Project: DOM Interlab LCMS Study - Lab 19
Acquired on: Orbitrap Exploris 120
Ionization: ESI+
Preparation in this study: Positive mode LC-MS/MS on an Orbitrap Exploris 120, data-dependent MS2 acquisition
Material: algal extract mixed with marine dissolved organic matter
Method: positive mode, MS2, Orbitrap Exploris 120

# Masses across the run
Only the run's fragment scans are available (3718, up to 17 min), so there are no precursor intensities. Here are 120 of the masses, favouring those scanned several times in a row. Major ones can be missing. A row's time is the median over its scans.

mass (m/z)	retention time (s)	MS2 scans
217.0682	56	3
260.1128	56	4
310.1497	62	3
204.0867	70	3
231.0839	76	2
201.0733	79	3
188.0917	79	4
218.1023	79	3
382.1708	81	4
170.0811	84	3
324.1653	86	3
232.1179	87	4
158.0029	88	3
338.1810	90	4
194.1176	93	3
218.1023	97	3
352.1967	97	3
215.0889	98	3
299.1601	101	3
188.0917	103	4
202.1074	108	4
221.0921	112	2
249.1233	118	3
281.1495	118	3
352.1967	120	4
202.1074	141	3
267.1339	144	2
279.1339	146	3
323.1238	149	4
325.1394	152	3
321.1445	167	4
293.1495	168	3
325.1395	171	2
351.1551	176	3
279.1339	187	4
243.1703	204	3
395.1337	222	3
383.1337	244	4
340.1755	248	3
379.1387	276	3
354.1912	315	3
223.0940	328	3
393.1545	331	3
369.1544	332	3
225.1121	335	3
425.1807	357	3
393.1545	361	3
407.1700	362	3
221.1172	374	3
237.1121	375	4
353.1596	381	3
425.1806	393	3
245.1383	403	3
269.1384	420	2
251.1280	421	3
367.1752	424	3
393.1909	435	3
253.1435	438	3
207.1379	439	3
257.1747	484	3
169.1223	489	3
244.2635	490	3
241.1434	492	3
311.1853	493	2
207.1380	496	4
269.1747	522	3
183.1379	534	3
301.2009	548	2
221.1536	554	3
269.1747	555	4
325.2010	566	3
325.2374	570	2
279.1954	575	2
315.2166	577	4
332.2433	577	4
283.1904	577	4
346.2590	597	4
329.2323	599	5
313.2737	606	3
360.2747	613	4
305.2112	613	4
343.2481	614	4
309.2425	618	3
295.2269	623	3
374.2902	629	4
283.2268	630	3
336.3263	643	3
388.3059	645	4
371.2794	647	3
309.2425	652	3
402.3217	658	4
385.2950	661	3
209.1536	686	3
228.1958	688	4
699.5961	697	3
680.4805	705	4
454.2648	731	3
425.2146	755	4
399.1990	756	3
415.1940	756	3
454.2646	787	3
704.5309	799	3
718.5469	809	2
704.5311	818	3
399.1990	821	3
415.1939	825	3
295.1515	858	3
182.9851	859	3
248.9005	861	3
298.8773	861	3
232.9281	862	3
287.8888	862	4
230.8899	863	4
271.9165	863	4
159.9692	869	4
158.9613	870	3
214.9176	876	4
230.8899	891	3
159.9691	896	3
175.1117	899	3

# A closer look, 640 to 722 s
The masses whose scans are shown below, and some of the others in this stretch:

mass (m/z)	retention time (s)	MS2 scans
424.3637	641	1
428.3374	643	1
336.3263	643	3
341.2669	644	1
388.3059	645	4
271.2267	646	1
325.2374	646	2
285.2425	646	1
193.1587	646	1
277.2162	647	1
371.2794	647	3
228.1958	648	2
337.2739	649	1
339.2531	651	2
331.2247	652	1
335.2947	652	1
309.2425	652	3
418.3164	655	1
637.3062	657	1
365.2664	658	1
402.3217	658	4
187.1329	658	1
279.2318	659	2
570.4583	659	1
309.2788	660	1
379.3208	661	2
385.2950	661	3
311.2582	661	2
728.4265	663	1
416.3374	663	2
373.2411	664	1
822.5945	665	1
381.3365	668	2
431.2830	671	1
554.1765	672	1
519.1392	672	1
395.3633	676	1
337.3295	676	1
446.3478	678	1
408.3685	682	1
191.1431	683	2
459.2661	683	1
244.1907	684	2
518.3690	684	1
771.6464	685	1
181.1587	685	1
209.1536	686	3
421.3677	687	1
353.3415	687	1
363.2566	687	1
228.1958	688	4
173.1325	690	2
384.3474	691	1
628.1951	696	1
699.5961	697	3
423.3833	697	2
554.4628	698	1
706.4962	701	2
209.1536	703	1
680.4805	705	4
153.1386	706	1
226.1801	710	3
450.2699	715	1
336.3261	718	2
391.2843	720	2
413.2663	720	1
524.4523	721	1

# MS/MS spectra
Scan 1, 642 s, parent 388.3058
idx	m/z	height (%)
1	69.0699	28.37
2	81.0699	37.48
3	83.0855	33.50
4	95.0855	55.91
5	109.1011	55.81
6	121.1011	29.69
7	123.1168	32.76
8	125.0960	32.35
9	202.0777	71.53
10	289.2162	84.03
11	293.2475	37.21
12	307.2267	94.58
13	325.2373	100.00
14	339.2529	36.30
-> Ion C21H42NO5+, likely [M+NH4]+ of C21H38O5; structure open. Confidence 0.95.
Annotated peaks: 339.2529: C20H35O4+; 325.2373: C19H33O4+; 307.2267: C19H31O3+; 293.2475: C19H33O2+; 289.2162: C19H29O2+; 125.0960: C8H13O+; 123.1168: C9H15+; 109.1011: C8H13+; 95.0855: C7H11+; 83.0855: C6H11+; 81.0699: C6H9+; 69.0699: C5H9+

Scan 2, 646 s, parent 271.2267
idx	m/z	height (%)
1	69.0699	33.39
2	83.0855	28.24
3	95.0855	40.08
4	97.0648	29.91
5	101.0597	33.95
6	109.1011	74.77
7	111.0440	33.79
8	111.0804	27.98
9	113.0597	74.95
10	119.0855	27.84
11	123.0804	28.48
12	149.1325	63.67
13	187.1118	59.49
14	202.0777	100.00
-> Tentative composition C16H31O3+. Confidence 0.81.
Annotated peaks: 149.1325: C11H17+; 119.0855: C9H11+; 113.0597: C6H9O2+; 111.0804: C7H11O+; 111.0440: C6H7O2+; 109.1011: C8H13+; 101.0597: C5H9O2+; 97.0648: C6H9O+; 95.0855: C7H11+; 83.0855: C6H11+; 69.0699: C5H9+

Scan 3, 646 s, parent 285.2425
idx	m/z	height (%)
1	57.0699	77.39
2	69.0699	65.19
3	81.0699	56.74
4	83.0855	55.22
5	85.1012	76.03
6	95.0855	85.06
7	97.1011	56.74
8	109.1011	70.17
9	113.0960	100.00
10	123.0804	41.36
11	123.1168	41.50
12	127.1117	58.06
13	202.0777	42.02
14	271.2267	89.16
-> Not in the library, but it fragments like Methyl 12-hydroxyoctadecanoate (CCCCCCC(O)CCCCCCCCCCC(=O)OC) offset by -30.0470 = -C2H6. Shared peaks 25, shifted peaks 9. Likely C17H32O3, observed as [M+H]+. The formula is firmer than the structure.
Annotated peaks: 123.1168: C9H15+; 109.1011: C8H13+; 97.1011: C7H13+; 95.0855: C7H11+; 85.1012: C6H13+; 83.0855: C6H11+; 81.0699: C6H9+; 69.0699: C5H9+; 57.0699: C4H9+

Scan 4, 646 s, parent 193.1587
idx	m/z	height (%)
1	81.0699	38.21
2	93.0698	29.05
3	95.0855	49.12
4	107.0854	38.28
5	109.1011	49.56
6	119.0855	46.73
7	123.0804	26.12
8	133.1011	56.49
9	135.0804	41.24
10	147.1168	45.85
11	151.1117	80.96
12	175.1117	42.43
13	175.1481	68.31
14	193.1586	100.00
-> The ion is C13H21O+. Possibly formed in the source. Confidence 1.00.
Annotated peaks: 193.1586: C13H21O+ (precursor); 175.1481: C13H19+ loss of H2O; 151.1117: C10H15O+ loss of C3H6; 147.1168: C11H15+ loss of C2H6O; 135.0804: C9H11O+ loss of C4H10; 133.1011: C10H13+ loss of C3H8O; 119.0855: C9H11+ loss of C4H10O; 109.1011: C8H13+ loss of C5H8O; 107.0854: C8H11+ loss of C5H10O; 95.0855: C7H11+ loss of C6H10O; 93.0698: C7H9+; 81.0699: C6H9+

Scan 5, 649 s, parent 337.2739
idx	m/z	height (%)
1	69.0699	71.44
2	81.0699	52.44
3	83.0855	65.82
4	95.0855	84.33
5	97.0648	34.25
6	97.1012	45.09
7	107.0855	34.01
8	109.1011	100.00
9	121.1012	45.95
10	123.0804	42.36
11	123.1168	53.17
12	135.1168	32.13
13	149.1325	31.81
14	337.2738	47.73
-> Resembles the [M+H-H2O]+ spectrum of FA 18:2;O (m/z 279.2319); the precursor differs by +C3H6O. 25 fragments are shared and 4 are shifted. Ion formula C21H37O3+. The link is tentative.
Annotated peaks: 337.2738: C21H37O3+ (precursor); 149.1325: C11H17+; 135.1168: C10H15+; 123.1168: C9H15+; 109.1011: C8H13+; 107.0855: C8H11+; 97.1012: C7H13+; 97.0648: C6H9O+; 95.0855: C7H11+; 83.0855: C6H11+; 81.0699: C6H9+; 69.0699: C5H9+

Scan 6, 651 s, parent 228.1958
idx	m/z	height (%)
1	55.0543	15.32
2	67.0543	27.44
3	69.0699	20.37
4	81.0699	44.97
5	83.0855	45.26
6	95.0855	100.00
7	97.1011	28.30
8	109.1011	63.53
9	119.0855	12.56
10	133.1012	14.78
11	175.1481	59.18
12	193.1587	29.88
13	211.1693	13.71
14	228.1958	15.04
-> The ion is C13H26NO2+. Confidence 1.00. Likely class: Fatty Acyls.
Annotated peaks: 228.1958: C13H26NO2+ (precursor); 211.1693: C13H23O2+ loss of NH3; 193.1587: C13H21O+ loss of H2O + NH3; 175.1481: C13H19+ loss of 2 H2O + NH3; 133.1012: C10H13+; 119.0855: C9H11+; 109.1011: C8H13+; 97.1011: C7H13+; 95.0855: C7H11+; 83.0855: C6H11+; 81.0699: C6H9+; 69.0699: C5H9+; 67.0543: C5H7+; 55.0543: C4H7+

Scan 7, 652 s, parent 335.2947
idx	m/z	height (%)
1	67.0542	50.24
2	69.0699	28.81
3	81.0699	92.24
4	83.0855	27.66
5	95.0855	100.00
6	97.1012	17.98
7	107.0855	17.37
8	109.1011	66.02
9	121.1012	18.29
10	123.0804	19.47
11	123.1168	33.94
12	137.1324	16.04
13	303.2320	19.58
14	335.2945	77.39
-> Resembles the [M+H-H2O]+ spectrum of FA 18:2;O (m/z 279.2319); the precursor differs by +C4H8. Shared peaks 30, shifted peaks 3. That gives C22H39O2+. Reads as C4H8 more (longer chain). Treat the relationship as a lead only.
Annotated peaks: 335.2945: C22H39O2+ (precursor); 137.1324: C10H17+; 123.1168: C9H15+; 109.1011: C8H13+; 107.0855: C8H11+; 97.1012: C7H13+; 95.0855: C7H11+; 83.0855: C6H11+; 81.0699: C6H9+; 69.0699: C5H9+; 67.0542: C5H7+

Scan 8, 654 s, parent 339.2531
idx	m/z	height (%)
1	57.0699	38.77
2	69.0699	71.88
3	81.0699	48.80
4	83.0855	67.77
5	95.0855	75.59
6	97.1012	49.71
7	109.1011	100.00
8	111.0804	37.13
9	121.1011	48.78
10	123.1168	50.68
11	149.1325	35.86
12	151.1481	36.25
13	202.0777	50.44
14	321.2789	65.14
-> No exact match. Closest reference: MG 16:1 ([M+H-H2O]+ 311.2581), shifted by +27.9949 (+CO). 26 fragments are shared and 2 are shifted. That gives C20H35O4+. Treat the relationship as a lead only.
Annotated peaks: 151.1481: C11H19+; 149.1325: C11H17+; 123.1168: C9H15+; 111.0804: C7H11O+; 109.1011: C8H13+; 97.1012: C7H13+; 95.0855: C7H11+; 83.0855: C6H11+; 81.0699: C6H9+; 69.0699: C5H9+; 57.0699: C4H9+

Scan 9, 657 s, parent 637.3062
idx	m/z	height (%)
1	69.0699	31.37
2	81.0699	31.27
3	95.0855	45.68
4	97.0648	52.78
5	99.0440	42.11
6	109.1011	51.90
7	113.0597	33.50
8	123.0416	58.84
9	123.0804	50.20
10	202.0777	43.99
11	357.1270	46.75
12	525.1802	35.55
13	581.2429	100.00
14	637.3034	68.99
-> Tentative composition C33H51O8P2+. Another ion of the same compound would help confirm this. Confidence 0.65.
Annotated peaks: 637.3034: C33H51O8P2+ (precursor); 581.2429: C29H43O8P2+ loss of C4H8; 525.1802: C25H35O8P2+; 113.0597: C6H9O2+; 109.1011: C8H13+; 99.0440: C5H7O2+; 97.0648: C6H9O+; 95.0855: C7H11+; 81.0699: C6H9+; 69.0699: C5H9+

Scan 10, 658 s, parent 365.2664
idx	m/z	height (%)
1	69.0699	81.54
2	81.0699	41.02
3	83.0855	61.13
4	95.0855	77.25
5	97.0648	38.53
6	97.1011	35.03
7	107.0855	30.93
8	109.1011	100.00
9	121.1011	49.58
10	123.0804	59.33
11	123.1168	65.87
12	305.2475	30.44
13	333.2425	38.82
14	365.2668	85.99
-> Tentative composition C20H38NaO4+. Confidence 0.59.
Annotated peaks: 365.2668: C20H38NaO4+ (precursor); 305.2475: C20H33O2+; 123.1168: C9H15+; 109.1011: C8H13+; 107.0855: C8H11+; 97.1011: C7H13+; 97.0648: C6H9O+; 95.0855: C7H11+; 83.0855: C6H11+; 81.0699: C6H9+; 69.0699: C5H9+

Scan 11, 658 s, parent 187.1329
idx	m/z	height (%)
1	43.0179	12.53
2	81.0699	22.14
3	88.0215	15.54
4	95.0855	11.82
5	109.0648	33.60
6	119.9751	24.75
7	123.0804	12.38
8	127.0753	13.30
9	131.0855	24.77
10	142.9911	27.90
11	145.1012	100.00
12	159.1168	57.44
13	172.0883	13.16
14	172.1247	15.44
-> Ion C10H19O3+, likely [M+H]+ of C10H18O3; structure open.

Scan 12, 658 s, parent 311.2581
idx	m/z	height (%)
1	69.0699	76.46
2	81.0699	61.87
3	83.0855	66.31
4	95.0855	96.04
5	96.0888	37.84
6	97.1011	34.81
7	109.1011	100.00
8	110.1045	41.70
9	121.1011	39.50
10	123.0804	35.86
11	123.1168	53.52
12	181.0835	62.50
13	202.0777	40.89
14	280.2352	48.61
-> The ion is C19H35O3+. Confidence 1.00.
Annotated peaks: 123.1168: C9H15+; 109.1011: C8H13+; 97.1011: C7H13+; 95.0855: C7H11+; 83.0855: C6H11+; 81.0699: C6H9+; 69.0699: C5H9+

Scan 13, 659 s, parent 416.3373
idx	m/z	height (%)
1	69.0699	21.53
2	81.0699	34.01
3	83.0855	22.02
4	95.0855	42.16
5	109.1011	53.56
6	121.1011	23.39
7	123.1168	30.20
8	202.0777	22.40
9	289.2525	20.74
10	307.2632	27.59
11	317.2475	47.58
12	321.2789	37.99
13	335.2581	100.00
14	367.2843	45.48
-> Ion C23H46NO5+, likely [M+NH4]+ of C23H42O5; structure open. Confidence 0.97.
Annotated peaks: 367.2843: C22H39O4+; 335.2581: C21H35O3+; 321.2789: C21H37O2+; 317.2475: C21H33O2+; 307.2632: C20H35O2+; 289.2525: C20H33O+; 123.1168: C9H15+; 109.1011: C8H13+; 95.0855: C7H11+; 83.0855: C6H11+; 81.0699: C6H9+; 69.0699: C5H9+

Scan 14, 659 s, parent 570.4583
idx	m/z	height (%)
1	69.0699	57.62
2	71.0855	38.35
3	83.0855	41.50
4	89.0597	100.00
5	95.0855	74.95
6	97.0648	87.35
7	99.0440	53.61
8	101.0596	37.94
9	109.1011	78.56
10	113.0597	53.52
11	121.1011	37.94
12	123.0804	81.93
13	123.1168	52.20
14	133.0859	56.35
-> Tentative composition C29H64NO9+. This spectrum alone may not be enough to confirm it. Confidence 0.78.
Structure candidates for C29H60O9 [M+NH4]+, most likely first: CCCCCCCCCCCCCOCCOCCOCCOCCOCCOCCOCCOCCO (15%); something else (85%)
Annotated peaks: 133.0859: C6H13O3+; 123.1168: C9H15+; 113.0597: C6H9O2+; 109.1011: C8H13+; 101.0596: C5H9O2+; 99.0440: C5H7O2+; 97.0648: C6H9O+; 95.0855: C7H11+; 89.0597: C4H9O2+; 83.0855: C6H11+; 71.0855: C5H11+; 69.0699: C5H9+

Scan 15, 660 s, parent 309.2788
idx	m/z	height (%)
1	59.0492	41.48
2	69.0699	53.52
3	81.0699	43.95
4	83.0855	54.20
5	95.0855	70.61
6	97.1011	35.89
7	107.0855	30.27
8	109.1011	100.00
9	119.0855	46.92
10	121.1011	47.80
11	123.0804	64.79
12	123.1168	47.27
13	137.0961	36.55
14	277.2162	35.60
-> The ion is C20H37O2+. Confidence 1.00.
Annotated peaks: 137.0961: C9H13O+; 123.1168: C9H15+; 119.0855: C9H11+; 109.1011: C8H13+; 107.0855: C8H11+; 97.1011: C7H13+; 95.0855: C7H11+; 83.0855: C6H11+; 81.0699: C6H9+; 69.0699: C5H9+; 59.0492: C3H7O+

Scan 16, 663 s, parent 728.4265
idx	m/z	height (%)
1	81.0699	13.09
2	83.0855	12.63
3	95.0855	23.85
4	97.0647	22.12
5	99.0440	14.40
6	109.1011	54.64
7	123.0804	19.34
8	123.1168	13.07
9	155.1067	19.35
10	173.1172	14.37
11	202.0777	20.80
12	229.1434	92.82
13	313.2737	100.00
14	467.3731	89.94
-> The ion is C34H66NO13S+. Confidence 0.92. Likely class: Glycerolipids.
Annotated peaks: 467.3731: C28H51O5+; 313.2737: C19H37O3+; 229.1434: C12H21O4+; 173.1172: C9H17O3+; 155.1067: C9H15O2+; 123.1168: C9H15+; 109.1011: C8H13+; 99.0440: C5H7O2+; 97.0647: C6H9O+; 95.0855: C7H11+; 83.0855: C6H11+; 81.0699: C6H9+

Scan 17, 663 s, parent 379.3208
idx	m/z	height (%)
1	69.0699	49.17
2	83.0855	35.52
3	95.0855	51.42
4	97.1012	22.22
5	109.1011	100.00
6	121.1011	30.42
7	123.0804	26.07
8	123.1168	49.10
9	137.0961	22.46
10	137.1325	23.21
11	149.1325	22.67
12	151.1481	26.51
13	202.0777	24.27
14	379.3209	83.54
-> Tentative composition C24H43O3+. Confidence 0.76.
Annotated peaks: 379.3209: C24H43O3+ (precursor); 151.1481: C11H19+; 149.1325: C11H17+; 137.1325: C10H17+; 137.0961: C9H13O+; 123.1168: C9H15+; 109.1011: C8H13+; 97.1012: C7H13+; 95.0855: C7H11+; 83.0855: C6H11+; 69.0699: C5H9+

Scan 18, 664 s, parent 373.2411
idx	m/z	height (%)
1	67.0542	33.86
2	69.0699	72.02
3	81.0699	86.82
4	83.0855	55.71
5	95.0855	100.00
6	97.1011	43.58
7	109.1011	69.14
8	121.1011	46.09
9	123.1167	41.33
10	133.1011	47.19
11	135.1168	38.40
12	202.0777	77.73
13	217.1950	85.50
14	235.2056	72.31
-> By mass alone: 135.1168 C10H15+, 133.1011 C10H13+, 123.1167 C9H15+, 109.1011 C8H13+, 97.1011 C7H13+, 95.0855 C7H11+, 83.0855 C6H11+, 81.0699 C6H9+, 69.0699 C5H9+, 67.0542 C5H7+. Candidate ion formulas, none certain: C20H37O4S+ 0.30.

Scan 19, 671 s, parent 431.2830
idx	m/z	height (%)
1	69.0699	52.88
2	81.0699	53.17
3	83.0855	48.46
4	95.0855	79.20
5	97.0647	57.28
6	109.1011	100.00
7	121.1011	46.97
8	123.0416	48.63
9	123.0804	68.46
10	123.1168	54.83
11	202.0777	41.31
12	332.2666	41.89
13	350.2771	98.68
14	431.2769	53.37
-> By mass alone: 123.1168 C9H15+, 109.1011 C8H13+, 97.0647 C6H9O+, 95.0855 C7H11+, 83.0855 C6H11+, 81.0699 C6H9+, 69.0699 C5H9+.

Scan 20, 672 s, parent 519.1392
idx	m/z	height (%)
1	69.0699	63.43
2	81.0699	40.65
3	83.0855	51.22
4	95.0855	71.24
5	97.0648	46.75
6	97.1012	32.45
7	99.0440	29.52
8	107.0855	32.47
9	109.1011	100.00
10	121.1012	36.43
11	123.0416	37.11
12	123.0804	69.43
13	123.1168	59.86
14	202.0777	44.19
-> By mass alone: 123.1168 C9H15+, 109.1011 C8H13+, 107.0855 C8H11+, 99.0440 C5H7O2+, 97.1012 C7H13+, 97.0648 C6H9O+, 95.0855 C7H11+, 83.0855 C6H11+, 81.0699 C6H9+, 69.0699 C5H9+.

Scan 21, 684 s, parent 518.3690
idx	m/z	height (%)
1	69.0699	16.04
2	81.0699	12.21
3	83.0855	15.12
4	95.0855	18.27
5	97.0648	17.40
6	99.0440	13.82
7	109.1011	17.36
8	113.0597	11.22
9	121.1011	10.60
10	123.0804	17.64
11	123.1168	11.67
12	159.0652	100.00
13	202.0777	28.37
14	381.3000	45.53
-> Tentative composition C27H52NO8+. Confidence 0.57.
Structure candidates for C27H48O8 [M+NH4]+, most likely first: 2,3-diacetyloxypropyl 9-acetyloxyoctadecanoate, CCCCCCCCCC(CCCCCCCC(=O)OCC(COC(C)=O)OC(C)=O)OC(C)=O (10%); 2,3-diacetyloxypropyl 12-acetyloxyoctadecanoate, CCCCCCC(CCCCCCCCCCC(=O)OCC(COC(C)=O)OC(C)=O)OC(C)=O (9%); 2,3-diacetyloxypropyl 10-acetyloxyoctadecanoate, CCCCCCCCC(CCCCCCCCC(=O)OCC(COC(C)=O)OC(C)=O)OC(C)=O (6%); 1,3-diacetyloxypropan-2-yl 9-acetyloxyoctadecanoate, CCCCCCCCCC(CCCCCCCC(=O)OC(COC(C)=O)COC(C)=O)OC(C)=O (6%); 2,3-diacetyloxypropyl 3-acetyloxyoctadecanoate, CCCCCCCCCCCCCCCC(CC(=O)OCC(COC(C)=O)OC(C)=O)OC(C)=O (4%); something else (65%)
Annotated peaks: 381.3000: C23H41O4+; 159.0652: C7H11O4+; 123.1168: C9H15+; 113.0597: C6H9O2+; 109.1011: C8H13+; 99.0440: C5H7O2+; 97.0648: C6H9O+; 95.0855: C7H11+; 83.0855: C6H11+; 81.0699: C6H9+; 69.0699: C5H9+

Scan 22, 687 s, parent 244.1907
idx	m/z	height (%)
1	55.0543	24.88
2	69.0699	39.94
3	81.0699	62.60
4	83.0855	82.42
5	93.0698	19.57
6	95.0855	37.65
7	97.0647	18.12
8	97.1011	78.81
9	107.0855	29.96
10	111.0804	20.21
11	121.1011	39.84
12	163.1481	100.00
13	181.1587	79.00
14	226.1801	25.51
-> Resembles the [M+H]+ spectrum of Brassylic acid (O=C(O)CCCCCCCCCCCC(=O)O, m/z 245.1747); the precursor differs by +HN -O. 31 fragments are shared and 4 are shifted. Likely C13H25NO3, observed as [M+H]+. Probably O replaced by NH (such as acid to amide); the site is not known. The formula is firmer than the structure.
Annotated peaks: 226.1801: C13H24NO2+ loss of H2O; 181.1587: C12H21O+ loss of CH5NO2; 163.1481: C12H19+; 111.0804: C7H11O+; 107.0855: C8H11+; 97.1011: C7H13+; 97.0647: C6H9O+; 95.0855: C7H11+; 93.0698: C7H9+; 83.0855: C6H11+; 81.0699: C6H9+; 69.0699: C5H9+; 55.0543: C4H7+

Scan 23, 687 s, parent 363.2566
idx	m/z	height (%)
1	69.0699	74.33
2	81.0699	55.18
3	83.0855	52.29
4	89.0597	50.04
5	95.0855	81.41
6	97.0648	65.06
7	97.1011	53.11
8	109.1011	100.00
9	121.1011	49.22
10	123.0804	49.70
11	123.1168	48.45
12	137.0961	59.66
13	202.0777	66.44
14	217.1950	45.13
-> By mass alone: 137.0961 C9H13O+, 123.1168 C9H15+, 109.1011 C8H13+, 97.1011 C7H13+, 97.0648 C6H9O+, 95.0855 C7H11+, 89.0597 C4H9O2+, 83.0855 C6H11+, 81.0699 C6H9+, 69.0699 C5H9+. Candidate ion formulas, none certain: C19H39O4S+ 0.30.

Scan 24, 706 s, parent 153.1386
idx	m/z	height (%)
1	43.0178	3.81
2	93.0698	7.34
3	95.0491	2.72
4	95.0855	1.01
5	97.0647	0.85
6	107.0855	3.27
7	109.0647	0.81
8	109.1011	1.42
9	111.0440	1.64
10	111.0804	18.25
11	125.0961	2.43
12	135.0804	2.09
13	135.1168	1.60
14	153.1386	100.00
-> Tentative composition C9H17N2+. This spectrum alone may not be enough to confirm it.

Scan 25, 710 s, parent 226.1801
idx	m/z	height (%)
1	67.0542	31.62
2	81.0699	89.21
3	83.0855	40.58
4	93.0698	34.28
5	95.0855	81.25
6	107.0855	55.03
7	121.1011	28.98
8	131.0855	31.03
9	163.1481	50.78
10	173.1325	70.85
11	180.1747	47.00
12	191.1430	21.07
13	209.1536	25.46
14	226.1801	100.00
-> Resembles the [M+H-H2O]+ spectrum of Brassylic acid (O=C(O)CCCCCCCCCCCC(=O)O, m/z 227.1642); the precursor differs by +HN -O. 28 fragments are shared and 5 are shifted. Ion formula C13H24NO2+. Most simply O replaced by NH (such as acid to amide), position undetermined. The formula is firmer than the structure.
Annotated peaks: 226.1801: C13H24NO2+ (precursor); 209.1536: C13H21O2+ loss of NH3; 191.1430: C13H19O+ loss of H2O + NH3; 180.1747: C12H22N+ loss of CH2O2; 173.1325: C13H17+ loss of 2 H2O + NH3; 163.1481: C12H19+ loss of CH5NO2; 131.0855: C10H11+; 107.0855: C8H11+; 95.0855: C7H11+; 93.0698: C7H9+; 83.0855: C6H11+; 81.0699: C6H9+

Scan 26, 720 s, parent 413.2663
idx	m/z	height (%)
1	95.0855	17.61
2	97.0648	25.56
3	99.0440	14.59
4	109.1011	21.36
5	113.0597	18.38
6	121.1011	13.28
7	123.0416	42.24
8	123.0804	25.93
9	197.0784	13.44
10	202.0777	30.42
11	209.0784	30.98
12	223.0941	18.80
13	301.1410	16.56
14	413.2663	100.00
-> Tentative composition C24H38NaO4+. Confidence 0.54.
Annotated peaks: 413.2663: C24H38NaO4+ (precursor); 301.1410: C16H22NaO4+; 223.0941: C10H16NaO4+; 209.0784: C9H14NaO4+; 197.0784: C8H14NaO4+; 123.0416: C5H8NaO2+; 113.0597: C6H9O2+; 109.1011: C8H13+; 99.0440: C5H7O2+; 97.0648: C6H9O+; 95.0855: C7H11+

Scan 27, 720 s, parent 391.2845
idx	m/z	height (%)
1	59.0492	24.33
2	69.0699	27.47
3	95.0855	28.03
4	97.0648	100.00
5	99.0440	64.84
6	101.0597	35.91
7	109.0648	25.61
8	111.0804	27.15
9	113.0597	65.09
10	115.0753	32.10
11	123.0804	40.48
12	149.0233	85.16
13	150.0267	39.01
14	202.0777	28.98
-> Ion C24H39O4+, likely [M+H]+ of C24H38O4; structure open. Confidence 0.74.
Annotated peaks: 149.0233: C8H5O3+; 115.0753: C6H11O2+; 113.0597: C6H9O2+; 111.0804: C7H11O+; 109.0648: C7H9O+; 101.0597: C5H9O2+; 99.0440: C5H7O2+; 97.0648: C6H9O+; 95.0855: C7H11+; 69.0699: C5H9+; 59.0492: C3H7O+

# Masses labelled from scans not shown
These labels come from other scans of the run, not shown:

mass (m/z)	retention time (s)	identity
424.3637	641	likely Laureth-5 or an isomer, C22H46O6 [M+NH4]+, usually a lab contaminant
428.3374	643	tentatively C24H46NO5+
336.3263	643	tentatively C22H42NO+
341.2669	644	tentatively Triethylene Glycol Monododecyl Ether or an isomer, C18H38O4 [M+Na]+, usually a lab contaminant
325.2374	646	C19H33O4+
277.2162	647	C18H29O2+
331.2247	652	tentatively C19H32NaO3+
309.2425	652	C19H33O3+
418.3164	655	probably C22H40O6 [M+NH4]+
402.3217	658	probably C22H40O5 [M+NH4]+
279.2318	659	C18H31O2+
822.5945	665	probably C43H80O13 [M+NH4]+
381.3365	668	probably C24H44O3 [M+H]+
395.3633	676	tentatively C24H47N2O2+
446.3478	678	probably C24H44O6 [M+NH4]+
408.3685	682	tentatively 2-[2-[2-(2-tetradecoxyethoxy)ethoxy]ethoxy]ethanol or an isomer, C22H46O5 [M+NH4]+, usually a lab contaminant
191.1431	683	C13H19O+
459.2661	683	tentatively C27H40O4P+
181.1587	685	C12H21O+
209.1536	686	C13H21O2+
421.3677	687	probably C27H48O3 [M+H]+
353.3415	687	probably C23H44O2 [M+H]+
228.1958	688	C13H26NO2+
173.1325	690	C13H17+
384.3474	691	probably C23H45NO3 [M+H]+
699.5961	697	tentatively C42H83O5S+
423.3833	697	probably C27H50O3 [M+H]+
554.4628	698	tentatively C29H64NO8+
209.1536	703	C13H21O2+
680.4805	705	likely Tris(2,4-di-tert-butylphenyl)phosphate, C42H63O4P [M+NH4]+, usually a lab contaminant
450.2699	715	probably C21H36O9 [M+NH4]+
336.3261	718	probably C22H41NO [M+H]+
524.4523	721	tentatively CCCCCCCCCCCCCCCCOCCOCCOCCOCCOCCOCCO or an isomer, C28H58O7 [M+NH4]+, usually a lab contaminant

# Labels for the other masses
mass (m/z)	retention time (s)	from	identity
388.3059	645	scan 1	probably C21H38O5 [M+NH4]+
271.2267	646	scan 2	tentatively C16H31O3+
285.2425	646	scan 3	probably C17H32O3 [M+H]+
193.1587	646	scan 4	C13H21O+
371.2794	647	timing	probably [M+H]+ of the molecule that gives 388.3059 (C21H38O5)
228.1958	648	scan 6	C13H26NO2+
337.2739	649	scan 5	C21H37O3+
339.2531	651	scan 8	C20H35O4+
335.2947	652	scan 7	C22H39O2+
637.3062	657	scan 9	tentatively C33H51O8P2+
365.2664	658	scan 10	tentatively C20H38NaO4+
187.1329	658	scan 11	probably C10H18O3 [M+H]+
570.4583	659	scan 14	tentatively C29H64NO9+
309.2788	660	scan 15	C20H37O2+
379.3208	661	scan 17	tentatively C24H43O3+
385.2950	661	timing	probably [M+H]+ of the molecule that gives 402.3217 (C22H40O5)
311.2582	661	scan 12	C19H35O3+
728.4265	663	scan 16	C34H66NO13S+
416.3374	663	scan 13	probably C23H42O5 [M+NH4]+
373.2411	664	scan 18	not assigned
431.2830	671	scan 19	not assigned
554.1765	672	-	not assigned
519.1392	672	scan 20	not assigned
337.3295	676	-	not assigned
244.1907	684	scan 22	probably C13H25NO3 [M+H]+
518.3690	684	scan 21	tentatively C27H52NO8+
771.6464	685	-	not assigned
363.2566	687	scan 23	not assigned
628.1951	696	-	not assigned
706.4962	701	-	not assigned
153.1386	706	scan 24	tentatively C9H17N2+
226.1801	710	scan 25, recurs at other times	C13H24NO2+ (perhaps background, or a peak's tail)
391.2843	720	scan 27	probably C24H38O4 [M+H]+
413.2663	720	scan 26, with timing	probably [M+Na]+ of the molecule that gives 391.2843 (C24H38O4)

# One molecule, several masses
- At 645 s, 2 masses probably come from one molecule, C21H38O5: 388.3059 [M+NH4]+ and 371.2794 [M+H]+.
- At 658 s, 2 masses probably come from one molecule, C22H40O5: 402.3217 [M+NH4]+ and 385.2950 [M+H]+.
- At 720 s, 2 masses probably come from one molecule, C24H38O4: 391.2843 [M+H]+ and 413.2663 [M+Na]+.